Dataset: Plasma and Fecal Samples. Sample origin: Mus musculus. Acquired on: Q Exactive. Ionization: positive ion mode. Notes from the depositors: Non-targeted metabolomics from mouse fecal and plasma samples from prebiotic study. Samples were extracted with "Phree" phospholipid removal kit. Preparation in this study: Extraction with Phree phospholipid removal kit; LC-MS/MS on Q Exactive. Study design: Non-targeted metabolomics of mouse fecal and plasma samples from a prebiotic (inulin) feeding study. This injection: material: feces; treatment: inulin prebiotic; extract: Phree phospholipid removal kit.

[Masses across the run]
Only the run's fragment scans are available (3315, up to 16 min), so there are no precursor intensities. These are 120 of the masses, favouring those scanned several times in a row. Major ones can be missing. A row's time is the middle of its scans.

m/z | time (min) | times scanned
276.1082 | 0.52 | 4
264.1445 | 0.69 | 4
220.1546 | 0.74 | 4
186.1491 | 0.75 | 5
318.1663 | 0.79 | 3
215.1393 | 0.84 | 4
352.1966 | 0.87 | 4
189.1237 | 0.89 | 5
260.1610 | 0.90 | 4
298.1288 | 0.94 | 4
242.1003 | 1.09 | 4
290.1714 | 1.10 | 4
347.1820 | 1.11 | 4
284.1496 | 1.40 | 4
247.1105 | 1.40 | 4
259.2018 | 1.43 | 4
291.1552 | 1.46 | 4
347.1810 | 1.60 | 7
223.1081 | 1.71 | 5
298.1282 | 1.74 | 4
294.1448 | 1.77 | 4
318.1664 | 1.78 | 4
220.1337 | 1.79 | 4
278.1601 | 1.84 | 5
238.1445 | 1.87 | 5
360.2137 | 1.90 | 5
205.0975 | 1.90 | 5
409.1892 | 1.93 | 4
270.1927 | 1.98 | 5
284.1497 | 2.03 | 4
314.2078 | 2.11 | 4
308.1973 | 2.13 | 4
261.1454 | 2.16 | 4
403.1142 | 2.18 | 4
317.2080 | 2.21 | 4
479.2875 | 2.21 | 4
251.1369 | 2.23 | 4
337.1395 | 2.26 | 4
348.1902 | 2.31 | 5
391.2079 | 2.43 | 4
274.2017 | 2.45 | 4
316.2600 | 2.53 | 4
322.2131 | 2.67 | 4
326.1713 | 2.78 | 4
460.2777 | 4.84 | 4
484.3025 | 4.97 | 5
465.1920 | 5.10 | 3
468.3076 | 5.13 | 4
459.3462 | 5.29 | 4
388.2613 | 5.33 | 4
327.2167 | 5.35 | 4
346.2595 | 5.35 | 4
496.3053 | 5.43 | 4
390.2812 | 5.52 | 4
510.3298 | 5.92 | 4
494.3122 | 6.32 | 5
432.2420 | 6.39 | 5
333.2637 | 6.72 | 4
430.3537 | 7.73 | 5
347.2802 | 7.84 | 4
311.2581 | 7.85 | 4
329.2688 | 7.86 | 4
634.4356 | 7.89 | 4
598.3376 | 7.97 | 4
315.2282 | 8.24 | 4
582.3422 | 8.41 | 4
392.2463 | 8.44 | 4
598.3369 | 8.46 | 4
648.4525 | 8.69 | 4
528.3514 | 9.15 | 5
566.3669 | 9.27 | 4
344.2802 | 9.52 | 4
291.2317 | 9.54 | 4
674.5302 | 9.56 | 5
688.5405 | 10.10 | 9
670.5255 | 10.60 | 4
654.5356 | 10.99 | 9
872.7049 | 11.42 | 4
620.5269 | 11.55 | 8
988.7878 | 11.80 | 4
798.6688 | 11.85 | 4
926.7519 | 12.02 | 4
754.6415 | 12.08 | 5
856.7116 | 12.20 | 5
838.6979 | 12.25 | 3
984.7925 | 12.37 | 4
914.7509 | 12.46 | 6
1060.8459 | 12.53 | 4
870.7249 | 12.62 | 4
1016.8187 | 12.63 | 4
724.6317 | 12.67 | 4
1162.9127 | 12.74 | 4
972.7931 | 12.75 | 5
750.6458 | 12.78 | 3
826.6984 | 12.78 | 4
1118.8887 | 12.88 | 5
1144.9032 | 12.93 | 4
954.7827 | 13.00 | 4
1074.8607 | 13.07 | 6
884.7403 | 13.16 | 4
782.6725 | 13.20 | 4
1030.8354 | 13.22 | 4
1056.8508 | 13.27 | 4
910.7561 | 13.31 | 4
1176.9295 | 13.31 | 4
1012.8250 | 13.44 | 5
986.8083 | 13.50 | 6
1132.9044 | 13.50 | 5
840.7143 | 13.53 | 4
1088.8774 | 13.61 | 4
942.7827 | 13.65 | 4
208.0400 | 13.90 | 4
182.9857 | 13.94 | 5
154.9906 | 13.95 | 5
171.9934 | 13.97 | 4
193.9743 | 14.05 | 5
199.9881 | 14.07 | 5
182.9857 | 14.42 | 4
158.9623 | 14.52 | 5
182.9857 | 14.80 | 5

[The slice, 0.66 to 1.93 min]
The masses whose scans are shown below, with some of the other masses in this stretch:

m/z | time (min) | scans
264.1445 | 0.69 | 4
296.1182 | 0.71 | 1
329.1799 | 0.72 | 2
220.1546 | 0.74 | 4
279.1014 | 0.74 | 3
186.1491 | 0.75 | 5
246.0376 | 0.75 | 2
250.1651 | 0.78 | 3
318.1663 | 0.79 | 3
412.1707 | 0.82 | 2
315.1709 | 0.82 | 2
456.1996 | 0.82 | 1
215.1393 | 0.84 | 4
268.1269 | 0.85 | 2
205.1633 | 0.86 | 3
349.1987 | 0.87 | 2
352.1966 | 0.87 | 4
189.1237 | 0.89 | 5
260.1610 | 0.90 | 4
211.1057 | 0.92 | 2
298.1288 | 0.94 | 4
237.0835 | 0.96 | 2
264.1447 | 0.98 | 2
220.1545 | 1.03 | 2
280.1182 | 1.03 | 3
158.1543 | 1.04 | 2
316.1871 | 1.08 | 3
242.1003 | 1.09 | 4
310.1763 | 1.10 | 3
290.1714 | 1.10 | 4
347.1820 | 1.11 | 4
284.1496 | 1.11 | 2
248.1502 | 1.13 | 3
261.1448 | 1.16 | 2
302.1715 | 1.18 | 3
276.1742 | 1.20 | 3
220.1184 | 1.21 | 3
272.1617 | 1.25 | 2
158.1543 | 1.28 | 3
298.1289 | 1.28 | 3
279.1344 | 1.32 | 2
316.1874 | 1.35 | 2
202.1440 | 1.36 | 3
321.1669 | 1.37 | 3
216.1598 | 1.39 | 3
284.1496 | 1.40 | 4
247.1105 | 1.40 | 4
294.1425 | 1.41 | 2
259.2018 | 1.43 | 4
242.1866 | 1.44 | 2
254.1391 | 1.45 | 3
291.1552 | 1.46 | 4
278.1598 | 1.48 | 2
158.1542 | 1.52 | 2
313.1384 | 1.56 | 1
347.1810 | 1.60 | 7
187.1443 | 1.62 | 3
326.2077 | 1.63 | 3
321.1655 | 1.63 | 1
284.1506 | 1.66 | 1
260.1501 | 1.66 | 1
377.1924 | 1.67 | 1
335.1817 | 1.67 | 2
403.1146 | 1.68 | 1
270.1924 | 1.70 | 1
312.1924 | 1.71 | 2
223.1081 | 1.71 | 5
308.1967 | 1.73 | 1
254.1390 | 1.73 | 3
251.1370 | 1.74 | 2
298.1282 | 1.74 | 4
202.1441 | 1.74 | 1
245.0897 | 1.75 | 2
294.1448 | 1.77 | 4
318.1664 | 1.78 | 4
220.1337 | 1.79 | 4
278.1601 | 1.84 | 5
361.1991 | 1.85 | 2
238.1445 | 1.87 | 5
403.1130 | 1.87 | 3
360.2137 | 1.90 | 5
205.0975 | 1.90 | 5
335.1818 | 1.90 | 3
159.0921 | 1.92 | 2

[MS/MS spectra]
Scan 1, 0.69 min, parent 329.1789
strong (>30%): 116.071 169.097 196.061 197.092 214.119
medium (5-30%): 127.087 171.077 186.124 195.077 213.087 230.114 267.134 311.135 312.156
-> Low-mass fragments fit 127.087 C6H11N2O+, 116.071 C5H10NO2+. Candidate ion formulas, none certain: C12H26N4NaO5+, score 0.10.

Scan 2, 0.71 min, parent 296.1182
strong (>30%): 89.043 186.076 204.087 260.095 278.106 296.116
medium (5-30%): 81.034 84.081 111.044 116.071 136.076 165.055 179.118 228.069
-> Low-mass fragments fit 136.076 C8H10NO+, 116.071 C5H10NO2+, 111.044 C6H7O2+, 84.081 C5H10N+, 81.034 C5H5O+.

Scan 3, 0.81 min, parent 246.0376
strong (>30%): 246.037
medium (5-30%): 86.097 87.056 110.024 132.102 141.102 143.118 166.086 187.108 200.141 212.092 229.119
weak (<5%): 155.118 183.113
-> Ion formula C10H9NNaO5+; adduct and structure open. This ion alone may not settle the call. Some main peaks are unassigned, so the spectrum may be mixed.

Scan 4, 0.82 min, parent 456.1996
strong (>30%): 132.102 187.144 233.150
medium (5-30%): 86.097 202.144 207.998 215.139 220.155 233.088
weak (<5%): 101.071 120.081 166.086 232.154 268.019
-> Low-mass fragments fit 132.102 C6H14NO2+, 86.097 C5H12N+.

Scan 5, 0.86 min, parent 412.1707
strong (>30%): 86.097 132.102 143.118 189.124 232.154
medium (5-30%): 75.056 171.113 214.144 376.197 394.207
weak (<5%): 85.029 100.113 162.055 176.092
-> Low-mass fragments fit 143.118 C7H15N2O+, 132.102 C6H14NO2+, 86.097 C5H12N+, 75.056 C2H7N2O+. Commonly read as 86.097 (leucine or isoleucine immonium), though other structures fit.

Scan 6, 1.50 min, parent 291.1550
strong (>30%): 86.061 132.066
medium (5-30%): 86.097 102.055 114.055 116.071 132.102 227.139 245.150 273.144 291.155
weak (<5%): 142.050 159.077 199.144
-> Likely formula C12H22N2O6 ([M+H]+, ion C12H23N2O6+). Confidence 1.00.
Assigned peaks:
- 86.061 = C4H8NO+
- 86.097 = C5H12N+
- 102.055 = C4H8NO2+
- 114.055 = C5H8NO2+
- 116.071 = C5H10NO2+
- 132.066 = C5H10NO3+
- 132.102 = C6H14NO2+
- 142.050 = C6H8NO3+
- 199.144 = C10H19N2O2+
- 227.139 = C11H19N2O3+
- 245.150 = C11H21N2O4+
- 273.144 = C12H21N2O5+
- 291.155 = C12H23N2O6+ precursor
Chance of each structure for C12H22N2O6 [M+H]+:
- CCC(C)C(NC(=O)CNC(C(=O)O)C(C)O)C(=O)O (in silico) 0.07
- CC(C)CC(NC(=O)CNC(C(=O)O)C(C)O)C(=O)O (in silico) 0.06
- something else 0.87

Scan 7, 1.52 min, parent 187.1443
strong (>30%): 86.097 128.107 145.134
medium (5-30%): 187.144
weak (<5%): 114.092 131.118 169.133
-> Ion formula C9H19N2O2+; adduct and structure open. Confidence 1.00.
Assigned peaks:
- 86.097 = C5H12N+
- 128.107 = C7H14NO+
- 145.134 = C7H17N2O+
- 187.144 = C9H19N2O2+ precursor

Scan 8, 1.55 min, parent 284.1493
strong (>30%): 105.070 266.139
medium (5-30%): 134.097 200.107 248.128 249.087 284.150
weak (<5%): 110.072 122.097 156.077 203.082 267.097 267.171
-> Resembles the [M+H]+ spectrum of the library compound (OCC(O)C(O)C(O)C(CO)NCCc1ccccc1, m/z 286.1649); the precursor differs by -H2. Formula C14H21NO5, [M+H]+. Probably two fewer hydrogens (one more ring or double bond); the site is not known. The formula is firmer than the structure.
Assigned peaks:
- 105.070 = C8H9+
- 122.097 = C8H12N+
- 134.097 = C9H12N+
- 248.128 = C14H18NO3+
- 266.139 = C14H20NO4+
- 284.150 = C14H22NO5+ precursor

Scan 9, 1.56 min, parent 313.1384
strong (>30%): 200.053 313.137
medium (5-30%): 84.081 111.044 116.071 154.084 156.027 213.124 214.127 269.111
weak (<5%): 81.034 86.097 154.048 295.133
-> Likely formula C12H22N2O6 ([M+Na]+, ion C12H22N2NaO6+). Confidence 0.94.
Assigned peaks:
- 84.081 = C5H10N+
- 86.097 = C5H12N+
- 111.044 = C6H7O2+
- 116.071 = C5H10NO2+
- 154.048 = C5H9NNaO3+
- 154.084 = C6H13NNaO2+
- 156.027 = C4H7NNaO4+
- 200.053 = C6H11NNaO5+
- 213.124 = C10H17N2O3+
- 269.111 = C10H18N2NaO5+
- 313.137 = C12H22N2NaO6+ precursor

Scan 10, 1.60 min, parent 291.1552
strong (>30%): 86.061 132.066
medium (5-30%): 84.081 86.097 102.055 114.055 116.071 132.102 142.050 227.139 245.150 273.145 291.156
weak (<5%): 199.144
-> Likely formula C12H22N2O6 ([M+H]+, ion C12H23N2O6+). Confidence 1.00.
Assigned peaks:
- 84.081 = C5H10N+
- 86.061 = C4H8NO+
- 86.097 = C5H12N+
- 102.055 = C4H8NO2+
- 114.055 = C5H8NO2+
- 116.071 = C5H10NO2+
- 132.066 = C5H10NO3+
- 132.102 = C6H14NO2+
- 142.050 = C6H8NO3+
- 199.144 = C10H19N2O2+
- 227.139 = C11H19N2O3+
- 245.150 = C11H21N2O4+
- 273.145 = C12H21N2O5+
- 291.156 = C12H23N2O6+ precursor
Chance of each structure for C12H22N2O6 [M+H]+:
- CCC(C)C(NC(=O)CNC(C(=O)O)C(C)O)C(=O)O (in silico) 0.07
- CC(C)CC(NC(=O)CNC(C(=O)O)C(C)O)C(=O)O (in silico) 0.06
- something else 0.87

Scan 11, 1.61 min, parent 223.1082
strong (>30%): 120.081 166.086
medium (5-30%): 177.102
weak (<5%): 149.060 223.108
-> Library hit: Glycyl-L-phenylalanine; C11H14N2O3; [M+H]+; O=C(O)C(Cc1ccccc1)NC(=O)CN.
Assigned peaks:
- 120.081 = C8H10N+ phenylalanine immonium
- 149.060 = C9H9O2+ (*C(Cc1ccccc1)C(=O)O)
- 166.086 = C9H12NO2+ (*NC(Cc1ccccc1)C(=O)O)
- 177.102 = C10H13N2O+
- 223.108 = C11H15N2O3+ precursor

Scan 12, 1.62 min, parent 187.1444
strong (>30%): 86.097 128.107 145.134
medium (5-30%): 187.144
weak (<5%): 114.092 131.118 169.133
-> Ion formula C9H19N2O2+; adduct and structure open. Confidence 1.00. Class: Carboxylic acids and derivatives.
Assigned peaks:
- 86.097 = C5H12N+
- 128.107 = C7H14NO+
- 145.134 = C7H17N2O+
- 187.144 = C9H19N2O2+ precursor

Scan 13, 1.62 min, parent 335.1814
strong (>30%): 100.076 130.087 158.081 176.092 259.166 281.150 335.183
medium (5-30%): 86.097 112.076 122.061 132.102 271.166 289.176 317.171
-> Likely formula C14H26N2O7 ([M+H]+, ion C14H27N2O7+). Confidence 0.98. Class: Carboxylic acids and derivatives.
Assigned peaks:
- 86.097 = C5H12N+
- 100.076 = C5H10NO+
- 112.076 = C6H10NO+
- 122.061 = C7H8NO+
- 130.087 = C6H12NO2+
- 132.102 = C6H14NO2+
- 158.081 = C7H12NO3+
- 176.092 = C7H14NO4+
- 259.166 = C12H23N2O4+
- 271.166 = C13H23N2O4+
- 281.150 = C14H21N2O4+
- 289.176 = C13H25N2O5+
- 317.171 = C14H25N2O6+
- 335.183 = C14H27N2O7+ precursor

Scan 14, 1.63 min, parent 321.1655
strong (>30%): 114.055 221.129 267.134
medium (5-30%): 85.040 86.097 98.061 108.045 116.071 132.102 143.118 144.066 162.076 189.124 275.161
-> Ion formula probably C13H25N2O7+. Confidence 0.54.
Assigned peaks:
- 85.040 = C3H5N2O+
- 86.097 = C5H12N+
- 98.061 = C5H8NO+
- 108.045 = C6H6NO+
- 114.055 = C5H8NO2+
- 116.071 = C5H10NO2+
- 132.102 = C6H14NO2+
- 143.118 = C7H15N2O+
- 144.066 = C6H10NO3+
- 162.076 = C6H12NO4+
- 189.124 = C8H17N2O3+
- 221.129 = C12H17N2O2+
- 267.134 = C13H19N2O4+
- 275.161 = C12H23N2O5+

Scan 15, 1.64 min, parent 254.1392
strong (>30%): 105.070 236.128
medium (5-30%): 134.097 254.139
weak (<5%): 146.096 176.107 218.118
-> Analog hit: a known compound | OCC(O)C(O)C(O)CNCCc1ccccc1 | [M+H]+ | delta -2.0157 | -H2. Likely C13H19NO4, observed as [M+H]+. Probably two fewer hydrogens (one more ring or double bond); the site is not known.
Assigned peaks:
- 105.070 = C8H9+
- 134.097 = C9H12N+
- 146.096 = C10H12N+
- 218.118 = C13H16NO2+
- 236.128 = C13H18NO3+
- 254.139 = C13H20NO4+ precursor

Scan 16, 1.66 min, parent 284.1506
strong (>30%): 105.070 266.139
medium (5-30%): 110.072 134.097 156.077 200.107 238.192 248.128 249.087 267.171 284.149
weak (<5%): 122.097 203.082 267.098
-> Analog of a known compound (OCC(O)C(O)C(O)C(CO)NCCc1ccccc1); mass difference -2.0157, -H2. Formula C14H21NO5, [M+H]+. The formula is firmer than the structure.
Assigned peaks:
- 105.070 = C8H9+
- 122.097 = C8H12N+
- 134.097 = C9H12N+
- 248.128 = C14H18NO3+
- 266.139 = C14H20NO4+
- 284.149 = C14H22NO5+ precursor

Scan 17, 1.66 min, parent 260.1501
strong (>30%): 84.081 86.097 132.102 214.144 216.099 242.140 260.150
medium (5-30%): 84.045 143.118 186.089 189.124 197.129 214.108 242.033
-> Ion formula probably C12H22NO5+. Confidence 0.79.
Assigned peaks:
- 84.045 = C4H6NO+
- 84.081 = C5H10N+
- 86.097 = C5H12N+
- 132.102 = C6H14NO2+
- 214.108 = C10H16NO4+
- 214.144 = C11H20NO3+
- 242.140 = C12H20NO4+
- 260.150 = C12H22NO5+ precursor

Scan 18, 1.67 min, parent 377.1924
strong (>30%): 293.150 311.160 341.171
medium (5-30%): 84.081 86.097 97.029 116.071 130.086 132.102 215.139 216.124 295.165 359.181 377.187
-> Ion formula probably C16H29N2O8+. Confidence 0.81.
Assigned peaks:
- 84.081 = C5H10N+
- 86.097 = C5H12N+
- 97.029 = C5H5O2+
- 116.071 = C5H10NO2+
- 130.086 = C6H12NO2+
- 132.102 = C6H14NO2+
- 215.139 = C10H19N2O3+
- 216.124 = C10H18NO4+
- 293.150 = C15H21N2O4+
- 295.165 = C15H23N2O4+
- 311.160 = C15H23N2O5+
- 341.171 = C16H25N2O6+
- 359.181 = C16H27N2O7+

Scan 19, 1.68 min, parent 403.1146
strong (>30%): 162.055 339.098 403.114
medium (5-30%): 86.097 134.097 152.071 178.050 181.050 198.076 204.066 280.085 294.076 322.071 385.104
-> Likely formula C19H18N2O8 ([M+H]+, ion C19H19N2O8+). Confidence 0.75. Class: Carboxylic acids and derivatives.
Assigned peaks:
- 86.097 = C5H12N+
- 134.097 = C9H12N+
- 152.071 = C8H10NO2+
- 162.055 = C9H8NO2+
- 178.050 = C9H8NO3+
- 181.050 = C9H9O4+
- 198.076 = C9H12NO4+
- 204.066 = C11H10NO3+
- 280.085 = C16H12N2O3+•
- 294.076 = C17H12NO4+
- 322.071 = C18H12NO5+
- 339.098 = C18H15N2O5+
- 385.104 = C19H17N2O7+
- 403.114 = C19H19N2O8+ precursor

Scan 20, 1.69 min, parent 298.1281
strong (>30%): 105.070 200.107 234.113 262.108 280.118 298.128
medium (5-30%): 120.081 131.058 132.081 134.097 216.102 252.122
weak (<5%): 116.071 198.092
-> Likely formula C14H19NO6 ([M+H]+, ion C14H20NO6+). Confidence 0.96.
Assigned peaks:
- 105.070 = C8H9+
- 116.071 = C5H10NO2+
- 120.081 = C8H10N+
- 132.081 = C9H10N+
- 134.097 = C9H12N+
- 198.092 = C13H12NO+
- 200.107 = C13H14NO+
- 216.102 = C13H14NO2+
- 234.113 = C13H16NO3+
- 262.108 = C14H16NO4+
- 280.118 = C14H18NO5+
- 298.128 = C14H20NO6+ precursor
Chance of each structure for C14H19NO6 [M+H]+:
- O=C(NCCc1ccccc1)C1OC(O)C(O)C(O)C1O (in silico) 0.17
- Phenethylamine glucuronide, O=C(O)C1OC(NCCc2ccccc2)C(O)C(O)C1O 0.05
- O=CC(O)C(O)C(O)C(O)C(=O)NCCc1ccccc1 (in silico) 0.04
- something else 0.74

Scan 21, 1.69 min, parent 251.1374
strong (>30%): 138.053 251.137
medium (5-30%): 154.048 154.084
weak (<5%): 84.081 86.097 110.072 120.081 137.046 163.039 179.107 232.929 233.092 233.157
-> Likely formula C11H20N2O3 ([M+Na]+, ion C11H20N2NaO3+). Confidence 0.96.
Assigned peaks:
- 86.097 = C5H12N+
- 138.053 = C5H9NNaO2+
- 154.048 = C5H9NNaO3+
- 154.084 = C6H13NNaO2+
- 251.137 = C11H20N2NaO3+ precursor
Chance of each structure for C11H20N2O3 [M+Na]+:
- Leucylproline, CC(C)CC(N)C(=O)N1CCCC1C(=O)O 0.14
- H-Ile-Pro-OH, CCC(C)C(N)C(=O)N1CCCC1C(=O)O 0.08
- Pro-ile, CCC(C)C(NC(=O)C1CCCN1)C(=O)O 0.06
- something else 0.72

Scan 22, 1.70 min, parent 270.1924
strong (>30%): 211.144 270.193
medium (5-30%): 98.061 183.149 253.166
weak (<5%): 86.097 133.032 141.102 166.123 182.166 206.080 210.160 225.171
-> Likely formula C12H23N5O2 ([M+H]+, ion C12H24N5O2+). Confidence 0.96.
Assigned peaks:
- 86.097 = C5H12N+
- 98.061 = C5H8NO+
- 183.149 = C10H19N2O+
- 211.144 = C11H19N2O2+
- 253.166 = C12H21N4O2+
- 270.193 = C12H24N5O2+ precursor
Chance of each structure for C12H23N5O2 [M+H]+:
- cyclo(L-Leu-Arg), CC(C)CC1NC(=O)C(CCCNC(=N)N)NC1=O 0.44
- CCC(C)C1NC(=O)C(CCCNC(=N)N)NC1=O (in silico) 0.07
- something else 0.49

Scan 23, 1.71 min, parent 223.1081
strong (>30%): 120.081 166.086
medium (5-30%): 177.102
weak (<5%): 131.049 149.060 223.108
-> Putatively Glycyl-L-phenylalanine (C11H14N2O3, [M+H]+): NCC(=O)NC(Cc1ccccc1)C(=O)O.
Assigned peaks:
- 120.081 = C8H10N+ phenylalanine immonium
- 131.049 = C9H7O+
- 149.060 = C9H9O2+ (*C(Cc1ccccc1)C(=O)O)
- 166.086 = C9H12NO2+ (*NC(Cc1ccccc1)C(=O)O)
- 177.102 = C10H13N2O+
- 223.108 = C11H15N2O3+ precursor

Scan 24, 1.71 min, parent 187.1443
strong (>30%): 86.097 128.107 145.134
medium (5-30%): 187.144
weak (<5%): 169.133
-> Ion formula C9H19N2O2+; adduct and structure open. Confidence 1.00. Class: Carboxylic acids and derivatives.
Assigned peaks:
- 86.097 = C5H12N+
- 128.107 = C7H14NO+
- 145.134 = C7H17N2O+
- 187.144 = C9H19N2O2+ precursor

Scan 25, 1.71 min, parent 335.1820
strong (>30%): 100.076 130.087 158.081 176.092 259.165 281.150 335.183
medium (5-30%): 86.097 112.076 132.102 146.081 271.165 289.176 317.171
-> Likely formula C14H26N2O7 ([M+H]+, ion C14H27N2O7+). Confidence 0.98.
Assigned peaks:
- 86.097 = C5H12N+
- 100.076 = C5H10NO+
- 112.076 = C6H10NO+
- 130.087 = C6H12NO2+
- 132.102 = C6H14NO2+
- 146.081 = C6H12NO3+
- 158.081 = C7H12NO3+
- 176.092 = C7H14NO4+
- 259.165 = C12H23N2O4+
- 271.165 = C13H23N2O4+
- 281.150 = C14H21N2O4+
- 289.176 = C13H25N2O5+
- 317.171 = C14H25N2O6+
- 335.183 = C14H27N2O7+ precursor

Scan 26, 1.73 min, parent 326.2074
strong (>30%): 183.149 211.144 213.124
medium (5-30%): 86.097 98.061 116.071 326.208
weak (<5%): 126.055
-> Likely formula C16H27N3O4 ([M+H]+, ion C16H28N3O4+). Confidence 0.98.
Assigned peaks:
- 86.097 = C5H12N+
- 98.061 = C5H8NO+
- 116.071 = C5H10NO2+
- 126.055 = C6H8NO2+
- 183.149 = C10H19N2O+
- 211.144 = C11H19N2O2+
- 213.124 = C10H17N2O3+
- 326.208 = C16H28N3O4+ precursor
Chance of each structure for C16H27N3O4 [M+H]+:
- Ile-Pro-Pro, CCC(C)C(N)C(=O)N1CCCC1C(=O)N1CCCC1C(=O)O 0.47
- Leu-Pro-Pro, CC(C)CC(N)C(=O)N1CCCC1C(=O)N1CCCC1C(=O)O 0.32
- something else 0.21

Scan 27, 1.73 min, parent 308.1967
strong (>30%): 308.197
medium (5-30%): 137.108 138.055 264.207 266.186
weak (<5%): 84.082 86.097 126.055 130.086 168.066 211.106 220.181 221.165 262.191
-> Likely formula C16H25N3O3 ([M+H]+, ion C16H26N3O3+). Confidence 0.80.
Assigned peaks:
- 84.082 = C5H10N+
- 86.097 = C5H12N+
- 126.055 = C6H8NO2+
- 130.086 = C6H12NO2+
- 137.108 = C8H13N2+
- 138.055 = C7H8NO2+
- 168.066 = C8H10NO3+
- 220.181 = C13H22N3+
- 221.165 = C13H21N2O+
- 262.191 = C15H24N3O+
- 264.207 = C15H26N3O+
- 266.186 = C14H24N3O2+
- 308.197 = C16H26N3O3+ precursor
Chance of each structure for C16H25N3O3 [M+H]+:
- CC(=O)NC(CCCCNCCCc1cccnc1)C(=O)O (in silico) 0.17
- something else 0.83

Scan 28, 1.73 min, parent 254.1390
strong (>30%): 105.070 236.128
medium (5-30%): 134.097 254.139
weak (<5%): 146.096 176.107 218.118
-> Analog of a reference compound (OCC(O)C(O)C(O)CNCCc1ccccc1); mass difference -2.0157, -H2. Ion C13H20NO4+, neutral C13H19NO4. Suggests two fewer hydrogens (one more ring or double bond).
Assigned peaks:
- 105.070 = C8H9+
- 134.097 = C9H12N+
- 146.096 = C10H12N+
- 218.118 = C13H16NO2+
- 236.128 = C13H18NO3+
- 254.139 = C13H20NO4+ precursor

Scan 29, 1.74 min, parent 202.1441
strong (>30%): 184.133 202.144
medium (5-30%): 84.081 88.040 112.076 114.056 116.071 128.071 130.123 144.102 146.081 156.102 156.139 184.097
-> Ion formula C10H20NO3+; adduct and structure open. Confidence 0.99.
Assigned peaks:
- 84.081 = C5H10N+
- 88.040 = C3H6NO2+
- 112.076 = C6H10NO+
- 114.056 = C5H8NO2+
- 116.071 = C5H10NO2+
- 128.071 = C6H10NO2+
- 130.123 = C7H16NO+
- 144.102 = C7H14NO2+
- 146.081 = C6H12NO3+
- 156.102 = C8H14NO2+
- 156.139 = C9H18NO+
- 184.133 = C10H18NO2+
- 202.144 = C10H20NO3+ precursor

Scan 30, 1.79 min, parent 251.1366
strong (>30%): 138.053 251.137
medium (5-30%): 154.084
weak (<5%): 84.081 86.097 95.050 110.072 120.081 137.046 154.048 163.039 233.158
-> Likely formula C11H20N2O3 ([M+Na]+, ion C11H20N2NaO3+). Confidence 0.98. Class: Carboxylic acids and derivatives.
Assigned peaks:
- 84.081 = C5H10N+
- 86.097 = C5H12N+
- 138.053 = C5H9NNaO2+
- 154.048 = C5H9NNaO3+
- 154.084 = C6H13NNaO2+
- 251.137 = C11H20N2NaO3+ precursor
Chance of each structure for C11H20N2O3 [M+Na]+:
- Leucylproline, CC(C)CC(N)C(=O)N1CCCC1C(=O)O 0.14
- H-Ile-Pro-OH, CCC(C)C(N)C(=O)N1CCCC1C(=O)O 0.08
- Pro-ile, CCC(C)C(NC(=O)C1CCCN1)C(=O)O 0.06
- something else 0.72

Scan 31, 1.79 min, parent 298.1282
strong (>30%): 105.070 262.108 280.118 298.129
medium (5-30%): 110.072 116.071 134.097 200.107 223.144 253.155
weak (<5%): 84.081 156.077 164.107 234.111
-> Likely formula C14H19NO6 ([M+H]+, ion C14H20NO6+). Confidence 0.98.
Assigned peaks:
- 84.081 = C5H10N+
- 105.070 = C8H9+
- 116.071 = C5H10NO2+
- 134.097 = C9H12N+
- 200.107 = C13H14NO+
- 262.108 = C14H16NO4+
- 280.118 = C14H18NO5+
- 298.129 = C14H20NO6+ precursor
Chance of each structure for C14H19NO6 [M+H]+:
- O=C(NCCc1ccccc1)C1OC(O)C(O)C(O)C1O (in silico) 0.17
- Phenethylamine glucuronide, O=C(O)C1OC(NCCc2ccccc2)C(O)C(O)C1O 0.05
- O=CC(O)C(O)C(O)C(O)C(=O)NCCc1ccccc1 (in silico) 0.04
- something else 0.74

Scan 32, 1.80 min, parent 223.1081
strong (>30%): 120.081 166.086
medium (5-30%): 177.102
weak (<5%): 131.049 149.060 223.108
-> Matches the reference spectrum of Glycyl-L-phenylalanine. Formula C11H14N2O3, ion [M+H]+, structure NCC(=O)NC(Cc1ccccc1)C(=O)O. Isomers are not excluded.
Assigned peaks:
- 120.081 = C8H10N+ phenylalanine immonium
- 131.049 = C9H7O+
- 149.060 = C9H9O2+ (*C(Cc1ccccc1)C(=O)O)
- 166.086 = C9H12NO2+ (*NC(Cc1ccccc1)C(=O)O)
- 177.102 = C10H13N2O+
- 223.108 = C11H15N2O3+ precursor

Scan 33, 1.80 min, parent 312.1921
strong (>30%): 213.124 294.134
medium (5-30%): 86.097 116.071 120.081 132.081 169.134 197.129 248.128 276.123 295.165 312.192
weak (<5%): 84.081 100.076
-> [M+H]+ of C15H25N3O4; probably Val-pro-pro, CC(C)C(N)C(=O)N1CCCC1C(=O)N1CCCC1C(=O)O or a near isomer. Confidence 0.86.
Assigned peaks:
- 84.081 = C5H10N+
- 86.097 = C5H12N+
- 100.076 = C5H10NO+
- 116.071 = C5H10NO2+
- 120.081 = C8H10N+
- 132.081 = C9H10N+
- 169.134 = C9H17N2O+
- 197.129 = C10H17N2O2+
- 213.124 = C10H17N2O3+
- 248.128 = C14H18NO3+
- 295.165 = C15H23N2O4+
- 312.192 = C15H26N3O4+ precursor
Chance of each structure for C15H25N3O4 [M+H]+:
- Val-pro-pro, CC(C)C(N)C(=O)N1CCCC1C(=O)N1CCCC1C(=O)O 0.46
- something else 0.54

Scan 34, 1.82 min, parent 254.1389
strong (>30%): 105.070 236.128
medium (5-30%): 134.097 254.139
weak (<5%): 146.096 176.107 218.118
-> Level 3: related to the [M+H]+ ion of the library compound, OCC(O)C(O)C(O)CNCCc1ccccc1, with -H2 (-2.0157 Da). Formula C13H19NO4, [M+H]+. Most simply two fewer hydrogens (one more ring or double bond), position undetermined.
Assigned peaks:
- 105.070 = C8H9+
- 134.097 = C9H12N+
- 146.096 = C10H12N+
- 218.118 = C13H16NO2+
- 236.128 = C13H18NO3+
- 254.139 = C13H20NO4+ precursor

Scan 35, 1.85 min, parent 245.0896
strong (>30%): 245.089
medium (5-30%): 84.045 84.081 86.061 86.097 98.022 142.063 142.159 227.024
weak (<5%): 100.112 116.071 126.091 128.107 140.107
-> This mass peaks at the same time as that of scan 11, and together they fit one molecule, C11H14N2O3, as [M+H]+ there and [M+Na]+ here. So this ion is probably C11H14N2NaO3+.
Assigned peaks:
- 84.045 = C4H6NO+
- 84.081 = C5H10N+
- 86.061 = C4H8NO+
- 86.097 = C5H12N+
- 98.022 = C2H5NNaO2+
- 116.071 = C5H10NO2+
- 126.091 = C7H12NO+
- 140.107 = C8H14NO+
- 142.063 = C8H9NNa+
- 245.089 = C11H14N2NaO3+ precursor
Chance of each structure for C11H14N2O3 [M+Na]+:
- Glycyl-phenylalanine, NCC(=O)NC(Cc1ccccc1)C(=O)O 0.19
- something else 0.81

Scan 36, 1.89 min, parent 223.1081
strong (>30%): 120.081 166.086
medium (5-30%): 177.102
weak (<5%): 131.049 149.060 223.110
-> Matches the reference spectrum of Glycyl-L-phenylalanine. Formula C11H14N2O3, ion [M+H]+, structure NCC(=O)NC(Cc1ccccc1)C(=O)O.
Assigned peaks:
- 120.081 = C8H10N+ phenylalanine immonium
- 131.049 = C9H7O+
- 149.060 = C9H9O2+ (*C(Cc1ccccc1)C(=O)O)
- 166.086 = C9H12NO2+ (*NC(Cc1ccccc1)C(=O)O)
- 177.102 = C10H13N2O+
- 223.110 = C11H15N2O3+ precursor

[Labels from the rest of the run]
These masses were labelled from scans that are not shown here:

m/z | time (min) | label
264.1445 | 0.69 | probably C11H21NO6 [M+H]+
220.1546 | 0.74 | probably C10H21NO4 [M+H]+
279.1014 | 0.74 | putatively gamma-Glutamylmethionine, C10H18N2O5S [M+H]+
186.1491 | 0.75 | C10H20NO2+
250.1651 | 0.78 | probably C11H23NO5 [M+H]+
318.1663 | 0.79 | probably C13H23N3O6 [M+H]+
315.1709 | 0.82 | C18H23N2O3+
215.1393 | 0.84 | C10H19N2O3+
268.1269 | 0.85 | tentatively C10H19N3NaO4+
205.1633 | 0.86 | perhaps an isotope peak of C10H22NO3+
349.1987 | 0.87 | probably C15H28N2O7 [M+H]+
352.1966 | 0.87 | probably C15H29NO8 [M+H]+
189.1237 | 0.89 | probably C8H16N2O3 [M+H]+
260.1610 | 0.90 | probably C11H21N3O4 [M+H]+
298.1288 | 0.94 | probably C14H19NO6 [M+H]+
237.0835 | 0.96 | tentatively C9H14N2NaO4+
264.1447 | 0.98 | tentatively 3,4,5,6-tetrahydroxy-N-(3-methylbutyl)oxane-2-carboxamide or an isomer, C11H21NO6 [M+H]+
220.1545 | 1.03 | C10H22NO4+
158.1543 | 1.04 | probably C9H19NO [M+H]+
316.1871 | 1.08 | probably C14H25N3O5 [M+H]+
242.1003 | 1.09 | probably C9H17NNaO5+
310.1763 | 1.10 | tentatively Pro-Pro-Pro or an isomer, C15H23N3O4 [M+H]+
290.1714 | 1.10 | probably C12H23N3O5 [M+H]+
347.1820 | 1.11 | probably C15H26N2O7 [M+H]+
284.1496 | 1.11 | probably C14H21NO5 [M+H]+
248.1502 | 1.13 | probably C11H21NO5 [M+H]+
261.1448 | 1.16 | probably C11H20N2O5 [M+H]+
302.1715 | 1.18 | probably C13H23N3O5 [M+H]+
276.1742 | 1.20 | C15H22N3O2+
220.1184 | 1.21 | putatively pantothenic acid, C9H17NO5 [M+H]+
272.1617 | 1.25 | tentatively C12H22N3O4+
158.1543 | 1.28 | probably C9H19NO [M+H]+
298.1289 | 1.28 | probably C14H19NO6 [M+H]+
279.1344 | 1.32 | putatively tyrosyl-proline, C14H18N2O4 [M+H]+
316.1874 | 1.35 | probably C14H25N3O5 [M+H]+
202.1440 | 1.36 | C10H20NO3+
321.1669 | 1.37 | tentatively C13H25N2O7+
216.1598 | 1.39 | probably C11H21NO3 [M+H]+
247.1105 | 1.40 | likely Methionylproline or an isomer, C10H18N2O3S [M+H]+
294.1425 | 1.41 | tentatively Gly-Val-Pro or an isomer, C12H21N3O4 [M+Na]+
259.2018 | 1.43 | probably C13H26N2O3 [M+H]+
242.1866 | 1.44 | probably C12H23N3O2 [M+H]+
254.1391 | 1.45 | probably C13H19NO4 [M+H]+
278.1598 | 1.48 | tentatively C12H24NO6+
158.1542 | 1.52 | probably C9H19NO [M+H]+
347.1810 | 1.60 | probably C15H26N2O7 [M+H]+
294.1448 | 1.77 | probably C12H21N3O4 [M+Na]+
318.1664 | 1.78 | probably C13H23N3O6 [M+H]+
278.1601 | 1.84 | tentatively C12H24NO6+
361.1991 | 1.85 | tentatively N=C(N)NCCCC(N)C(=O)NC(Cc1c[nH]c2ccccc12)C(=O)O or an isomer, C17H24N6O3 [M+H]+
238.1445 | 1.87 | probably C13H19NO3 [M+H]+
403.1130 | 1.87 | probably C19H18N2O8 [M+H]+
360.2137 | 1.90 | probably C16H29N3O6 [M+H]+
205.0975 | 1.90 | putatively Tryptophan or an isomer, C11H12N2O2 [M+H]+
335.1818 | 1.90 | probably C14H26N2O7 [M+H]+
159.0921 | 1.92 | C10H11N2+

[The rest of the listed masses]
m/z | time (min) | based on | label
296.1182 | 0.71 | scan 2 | unassigned
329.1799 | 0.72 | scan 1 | unassigned
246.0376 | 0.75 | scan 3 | probably C10H9NNaO5+ (the spectrum may be mixed)
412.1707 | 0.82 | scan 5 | unassigned
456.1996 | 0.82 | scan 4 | unassigned
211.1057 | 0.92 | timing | probably [M+Na]+ of the molecule that gives 189.1237 (C8H16N2O3)
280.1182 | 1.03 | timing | probably [M+H-H2O]+ of the molecule that gives 298.1288 (C14H19NO6)
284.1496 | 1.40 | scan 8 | probably C14H21NO5 [M+H]+
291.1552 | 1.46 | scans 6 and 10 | probably C12H22N2O6 [M+H]+
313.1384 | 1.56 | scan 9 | probably C12H22N2O6 [M+Na]+
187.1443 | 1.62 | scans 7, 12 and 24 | C9H19N2O2+
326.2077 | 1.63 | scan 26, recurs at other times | probably C16H27N3O4 [M+H]+ (perhaps background, or a peak's tail)
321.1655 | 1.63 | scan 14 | tentatively C13H25N2O7+
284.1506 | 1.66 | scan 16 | probably C14H21NO5 [M+H]+
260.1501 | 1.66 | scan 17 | tentatively C12H22NO5+
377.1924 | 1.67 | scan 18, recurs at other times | tentatively C16H29N2O8+ (perhaps background, or a peak's tail)
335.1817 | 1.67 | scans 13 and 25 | probably C14H26N2O7 [M+H]+
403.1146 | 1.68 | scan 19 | probably C19H18N2O8 [M+H]+
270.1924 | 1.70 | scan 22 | probably C12H23N5O2 [M+H]+
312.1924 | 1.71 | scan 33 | likely Val-pro-pro or an isomer, C15H25N3O4 [M+H]+
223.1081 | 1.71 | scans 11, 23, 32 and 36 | putatively Glycyl-L-phenylalanine, C11H14N2O3 [M+H]+
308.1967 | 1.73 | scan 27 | probably C16H25N3O3 [M+H]+
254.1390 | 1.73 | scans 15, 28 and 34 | probably C13H19NO4 [M+H]+
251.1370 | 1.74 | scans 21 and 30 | probably C11H20N2O3 [M+Na]+
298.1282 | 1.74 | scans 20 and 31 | probably C14H19NO6 [M+H]+
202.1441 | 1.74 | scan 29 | C10H20NO3+
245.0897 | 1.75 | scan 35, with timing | probably [M+Na]+ of the molecule that gives 223.1081 (putatively Glycyl-L-phenylalanine)
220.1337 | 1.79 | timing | probably [M+H-H2O]+ of the molecule that gives 238.1445 (C13H19NO3)

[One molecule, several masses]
- At 0.89 min, 2 masses probably come from one molecule, C8H16N2O3: 189.1237 [M+H]+ and 211.1057 [M+Na]+.
- At 0.94 min, 2 masses probably come from one molecule, C14H19NO6: 298.1288 [M+H]+ and 280.1182 [M+H-H2O]+.
- At 1.71 min, 2 masses probably come from one molecule, putatively Glycyl-L-phenylalanine (C11H14N2O3): 223.1081 [M+H]+ and 245.0897 [M+Na]+.
- At 1.87 min, 2 masses probably come from one molecule, C13H19NO3: 238.1445 [M+H]+ and 220.1337 [M+H-H2O]+.